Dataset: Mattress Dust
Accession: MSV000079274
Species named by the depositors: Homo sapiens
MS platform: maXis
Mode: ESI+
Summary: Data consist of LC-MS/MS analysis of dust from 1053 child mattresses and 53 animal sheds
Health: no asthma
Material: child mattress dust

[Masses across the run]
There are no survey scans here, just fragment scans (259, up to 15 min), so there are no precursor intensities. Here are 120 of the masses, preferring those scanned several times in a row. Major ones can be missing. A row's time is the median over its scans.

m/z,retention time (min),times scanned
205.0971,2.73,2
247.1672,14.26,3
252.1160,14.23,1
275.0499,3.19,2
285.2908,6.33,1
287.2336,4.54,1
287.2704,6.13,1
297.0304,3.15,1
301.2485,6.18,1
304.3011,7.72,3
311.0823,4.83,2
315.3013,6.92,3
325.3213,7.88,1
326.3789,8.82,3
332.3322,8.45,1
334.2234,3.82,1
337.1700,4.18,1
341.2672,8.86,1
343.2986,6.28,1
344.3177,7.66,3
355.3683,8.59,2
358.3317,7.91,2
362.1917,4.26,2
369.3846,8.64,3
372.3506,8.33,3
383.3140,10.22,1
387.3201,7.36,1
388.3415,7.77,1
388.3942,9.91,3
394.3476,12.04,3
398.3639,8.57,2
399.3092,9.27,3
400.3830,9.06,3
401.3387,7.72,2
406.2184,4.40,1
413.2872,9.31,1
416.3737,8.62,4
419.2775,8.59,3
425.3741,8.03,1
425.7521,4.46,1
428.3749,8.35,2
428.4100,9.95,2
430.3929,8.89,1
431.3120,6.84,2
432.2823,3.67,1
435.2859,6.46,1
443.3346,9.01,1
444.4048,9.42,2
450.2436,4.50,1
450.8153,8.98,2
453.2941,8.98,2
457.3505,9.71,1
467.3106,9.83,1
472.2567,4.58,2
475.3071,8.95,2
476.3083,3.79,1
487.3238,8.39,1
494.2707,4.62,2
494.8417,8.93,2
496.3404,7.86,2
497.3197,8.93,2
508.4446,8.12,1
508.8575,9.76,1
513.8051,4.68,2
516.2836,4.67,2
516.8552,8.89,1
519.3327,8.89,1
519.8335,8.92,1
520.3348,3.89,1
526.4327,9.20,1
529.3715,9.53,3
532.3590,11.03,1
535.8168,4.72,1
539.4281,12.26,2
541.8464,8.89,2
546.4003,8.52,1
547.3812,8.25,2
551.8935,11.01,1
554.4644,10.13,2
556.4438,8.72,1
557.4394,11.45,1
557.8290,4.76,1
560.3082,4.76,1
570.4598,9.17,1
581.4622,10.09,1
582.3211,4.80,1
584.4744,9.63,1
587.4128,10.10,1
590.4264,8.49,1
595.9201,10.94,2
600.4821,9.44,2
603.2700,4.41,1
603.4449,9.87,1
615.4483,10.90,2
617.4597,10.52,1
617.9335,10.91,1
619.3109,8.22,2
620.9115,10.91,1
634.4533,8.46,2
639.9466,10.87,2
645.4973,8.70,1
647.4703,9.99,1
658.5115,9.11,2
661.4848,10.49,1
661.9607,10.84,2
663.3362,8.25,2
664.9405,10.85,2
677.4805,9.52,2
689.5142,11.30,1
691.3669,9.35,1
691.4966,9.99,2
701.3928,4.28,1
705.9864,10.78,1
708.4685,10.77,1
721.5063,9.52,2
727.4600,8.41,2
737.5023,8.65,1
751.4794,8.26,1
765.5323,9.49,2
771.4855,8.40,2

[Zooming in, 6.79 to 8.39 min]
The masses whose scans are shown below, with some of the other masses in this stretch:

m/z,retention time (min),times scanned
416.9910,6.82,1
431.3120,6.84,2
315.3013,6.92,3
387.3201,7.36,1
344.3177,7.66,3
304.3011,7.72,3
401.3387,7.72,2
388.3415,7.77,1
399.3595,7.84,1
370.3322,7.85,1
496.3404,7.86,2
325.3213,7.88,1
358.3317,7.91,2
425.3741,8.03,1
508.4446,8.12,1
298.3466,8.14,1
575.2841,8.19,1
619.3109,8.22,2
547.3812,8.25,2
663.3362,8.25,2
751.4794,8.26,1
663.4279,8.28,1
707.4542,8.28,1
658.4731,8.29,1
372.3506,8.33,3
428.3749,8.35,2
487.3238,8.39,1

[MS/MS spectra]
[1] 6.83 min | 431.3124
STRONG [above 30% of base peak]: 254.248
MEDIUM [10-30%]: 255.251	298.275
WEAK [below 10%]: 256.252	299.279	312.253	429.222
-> Ion C22H43N2O6+, likely [M+H]+ of C22H42N2O6; structure open. Class: Carboxylic acids and derivatives. This scan alone may not settle the call.
Ranked candidates for C22H42N2O6 [M+H]+:
CCCCCCCCCCCCCC(=O)N(CCO)CCN(CC(=O)O)CC(=O)O: 0.37
CCCCCCCCCCCCCCN(CCN(CC(=O)O)CC(=O)O)CC(=O)O: 0.07
something else: 0.56
Peak assignments:
254.248 C16H32NO+
298.275 C18H36NO2+
312.253 C18H34NO3+

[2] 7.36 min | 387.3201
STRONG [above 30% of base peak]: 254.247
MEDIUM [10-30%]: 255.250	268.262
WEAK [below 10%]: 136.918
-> Ion formula probably C21H43N2O4+.
Ranked candidates for C21H42N2O4 [M+H]+:
CCCCCCCCCCCCCC(=O)NCCN(CCO)CCC(=O)O: 0.36
CCCCCCCCCCCCCC(=O)NCCN(CCO)C(C)C(=O)O: 0.10
something else: 0.54
Peak assignments:
254.247 C16H32NO+
268.262 C17H34NO+

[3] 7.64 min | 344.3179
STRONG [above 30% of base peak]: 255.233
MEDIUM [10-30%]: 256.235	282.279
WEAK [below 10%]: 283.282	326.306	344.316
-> Ion formula probably C20H42NO3+.
Peak assignments:
255.233 C16H31O2+
282.279 C18H36NO+
344.316 C20H42NO3+ precursor

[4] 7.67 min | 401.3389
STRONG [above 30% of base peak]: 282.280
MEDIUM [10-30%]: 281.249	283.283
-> Tentatively CCCCCCCCCCCCCCCC(=O)NCCN(CCO)CC(=O)O or a related isomer (C22H44N2O4, [M+H]+). Class: Carboxylic acids and derivatives.
Peak assignments:
281.249 C18H33O2+
282.280 C18H36NO+

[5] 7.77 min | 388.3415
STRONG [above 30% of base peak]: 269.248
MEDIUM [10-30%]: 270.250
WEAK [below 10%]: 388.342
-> Ion C22H46NO4+, likely [M]+ of C22H46NO4; structure open.
Ranked candidates for C22H46NO4 [M]+:
CCCCCCCCCCCCCCC(=O)OCC[N+](C)(CCO)CCO (in silico): 0.14
CCCCCCCCCCCCCC(=O)OCCC[N+](C)(C)CC(O)CO (in silico): 0.03
CCCCCCCCCCCCCC(=O)OCCC[N+](C)(CCO)CCO (in silico): 0.03
something else: 0.80
Peak assignments:
269.248 C17H33O2+
388.342 C22H46NO4+ precursor

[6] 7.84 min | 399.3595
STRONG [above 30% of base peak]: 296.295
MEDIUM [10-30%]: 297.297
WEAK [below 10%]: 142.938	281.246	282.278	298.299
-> [M+H]+ of C23H46N2O3; probably pendecamaine, CCCCCCCCCCCCCCCC(=O)NCCC[N+](C)(C)CC(=O)[O-] or a near isomer. Class: Carboxylic acids and derivatives.
Peak assignments:
296.295 C19H38NO+

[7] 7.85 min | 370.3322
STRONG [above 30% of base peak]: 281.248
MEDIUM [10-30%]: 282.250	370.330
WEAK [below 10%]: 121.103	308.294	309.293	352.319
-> Ion C22H44NO3+, likely [M]+ of C22H44NO3; structure open.
Ranked candidates for C22H44NO3 [M]+:
CCCCCCC=CCCCCCCCC(=O)OCC[N+](C)(C)CCO (in silico): 0.19
something else: 0.81
Peak assignments:
281.248 C18H33O2+
308.294 C20H38NO+
370.330 C22H44NO3+ precursor

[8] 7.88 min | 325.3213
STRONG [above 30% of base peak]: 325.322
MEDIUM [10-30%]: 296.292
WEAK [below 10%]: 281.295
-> Composition C20H41N2O+; not identified further.
Ranked candidates:
1-(2-pentadecyl-2,4-dihydroimidazol-3-yl)ethanol, CCCCCCCCCCCCCCCC1N=CCN1C(C)O as [M+H]+: 0.20
2-(2-pentadecyl-4,5-dihydroimidazol-1-yl)ethanol, CCCCCCCCCCCCCCCC1=NCCN1CCO as [M+H]+: 0.09
CCCCCCCCCCCCCCC1=NCC[N+]1(C)CCO as [M]+: 0.07
something else: 0.64
Peak assignments:
281.295 C18H37N2+
296.292 C19H38NO+
325.322 C20H41N2O+ precursor

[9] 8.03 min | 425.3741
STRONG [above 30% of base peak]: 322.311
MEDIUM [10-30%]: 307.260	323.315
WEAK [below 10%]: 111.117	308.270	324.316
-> Tentatively CCCCCCCCC=CCCCCCCCC(=O)NCCC[N+](C)(C)CC(=O)[O-] or a related isomer (C25H48N2O3, [M+H]+).
Peak assignments:
307.260 C20H35O2+
322.311 C21H40NO+

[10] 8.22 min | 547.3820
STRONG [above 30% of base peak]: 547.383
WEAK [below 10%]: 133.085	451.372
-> Ion formula probably C29H55O9+. This ion alone may not settle the call.
Peak assignments:
133.085 C6H13O3+
547.383 C29H55O9+ precursor

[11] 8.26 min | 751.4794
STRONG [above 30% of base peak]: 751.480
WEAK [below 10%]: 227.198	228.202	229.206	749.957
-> Composition C36H72NaO14+; not identified further. This ion alone may not settle the call.

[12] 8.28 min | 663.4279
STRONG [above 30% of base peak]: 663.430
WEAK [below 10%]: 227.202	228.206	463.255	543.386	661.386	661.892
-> Tentatively CCCCCCCCCCCC(=O)OCCOCCOCCOCCOCCOCCOCCOCCOCCOCCO or a related isomer (C32H64O12, [M+Na]+).
Peak assignments:
227.202 C14H27O2+
463.255 C20H40NaO10+
663.430 C32H64NaO12+ precursor

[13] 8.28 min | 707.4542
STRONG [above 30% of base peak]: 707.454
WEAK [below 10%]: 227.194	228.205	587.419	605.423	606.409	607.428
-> Tentatively CCCCCCCCCCCC(=O)OCCOCCOCCOCCOCCOCCOCCOCCOCCOCCOCCO or a related isomer (C34H68O13, [M+Na]+). This scan alone may not settle the call.

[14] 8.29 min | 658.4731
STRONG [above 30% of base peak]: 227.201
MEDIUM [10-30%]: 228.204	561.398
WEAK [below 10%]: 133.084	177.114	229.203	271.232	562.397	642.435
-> Appears at about the same time as scan 12, and together they fit one molecule, C32H64O12, as [M+Na]+ there and [M+NH4]+ here. [M+NH4]+ of C32H64O12; probably CCCCCCCCCCCC(=O)OCCOCCOCCOCCOCCOCCOCCOCCOCCOCCO or a near isomer.
Peak assignments:
227.201 C14H27O2+
561.398 C30H57O9+

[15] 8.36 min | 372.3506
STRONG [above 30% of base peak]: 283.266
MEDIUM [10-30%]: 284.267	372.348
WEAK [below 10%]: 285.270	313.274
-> Tentatively 2-hexadecanoyloxyethyl-(2-hydroxyethyl)-dimethylazanium, CCCCCCCCCCCCCCCC(=O)OCC[N+](C)(C)CCO or a related isomer (C22H46NO3, [M]+). Class: Organonitrogen compounds.
Peak assignments:
283.266 C18H35O2+
372.348 C22H46NO3+ precursor

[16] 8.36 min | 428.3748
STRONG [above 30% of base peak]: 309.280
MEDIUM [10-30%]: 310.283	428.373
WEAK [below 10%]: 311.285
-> Tentatively CCCCCCCCC=CCCCCCCCC(=O)OCC[N+](C)(CCO)CCO or a related isomer (C25H50NO4, [M]+).
Peak assignments:
309.280 C20H37O2+
428.373 C25H50NO4+ precursor

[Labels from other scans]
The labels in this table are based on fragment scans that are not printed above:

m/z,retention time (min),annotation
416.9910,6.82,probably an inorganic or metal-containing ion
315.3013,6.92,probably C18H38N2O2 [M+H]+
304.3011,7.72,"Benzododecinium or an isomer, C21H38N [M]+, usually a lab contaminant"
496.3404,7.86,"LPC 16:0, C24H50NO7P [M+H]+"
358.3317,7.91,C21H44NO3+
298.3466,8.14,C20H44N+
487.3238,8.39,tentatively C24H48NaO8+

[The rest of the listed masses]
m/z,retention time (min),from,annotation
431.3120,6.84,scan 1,probably C22H42N2O6 [M+H]+
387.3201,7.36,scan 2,tentatively C21H43N2O4+
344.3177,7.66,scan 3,tentatively C20H42NO3+
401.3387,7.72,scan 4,"tentatively CCCCCCCCCCCCCCCC(=O)NCCN(CCO)CC(=O)O or an isomer, C22H44N2O4 [M+H]+, usually a lab contaminant"
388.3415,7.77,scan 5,probably C22H46NO4 [M]+
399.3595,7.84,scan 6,"likely pendecamaine or an isomer, C23H46N2O3 [M+H]+, usually a lab contaminant"
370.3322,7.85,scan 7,probably C22H44NO3 [M]+
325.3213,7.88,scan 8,C20H41N2O+
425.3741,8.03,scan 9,"tentatively CCCCCCCCC=CCCCCCCCC(=O)NCCC[N+](C)(C)CC(=O)[O-] or an isomer, C25H48N2O3 [M+H]+, usually a lab contaminant"
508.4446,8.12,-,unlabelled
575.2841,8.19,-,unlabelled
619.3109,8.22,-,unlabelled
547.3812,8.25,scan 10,tentatively C29H55O9+
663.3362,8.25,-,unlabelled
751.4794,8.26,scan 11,probably C36H72NaO14+
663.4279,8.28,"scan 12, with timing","probably [M+Na]+ of the molecule that gives 658.4731 (C32H64O12), usually a lab contaminant"
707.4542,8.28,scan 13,"tentatively CCCCCCCCCCCC(=O)OCCOCCOCCOCCOCCOCCOCCOCCOCCOCCOCCO or an isomer, C34H68O13 [M+Na]+, usually a lab contaminant"
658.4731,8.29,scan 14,"likely CCCCCCCCCCCC(=O)OCCOCCOCCOCCOCCOCCOCCOCCOCCOCCO or an isomer, C32H64O12 [M+NH4]+, usually a lab contaminant"
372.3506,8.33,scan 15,"tentatively 2-hexadecanoyloxyethyl-(2-hydroxyethyl)-dimethylazanium or an isomer, C22H46NO3 [M]+"
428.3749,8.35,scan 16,"tentatively CCCCCCCCC=CCCCCCCCC(=O)OCC[N+](C)(CCO)CCO or an isomer, C25H50NO4 [M]+, usually a lab contaminant"

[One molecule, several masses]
- At 8.29 min, 2 masses probably come from one molecule, likely CCCCCCCCCCCC(=O)OCCOCCOCCOCCOCCOCCOCCOCCOCCOCCO or an isomer (C32H64O12), usually a lab contaminant: 658.4731 [M+NH4]+ and 663.4279 [M+Na]+.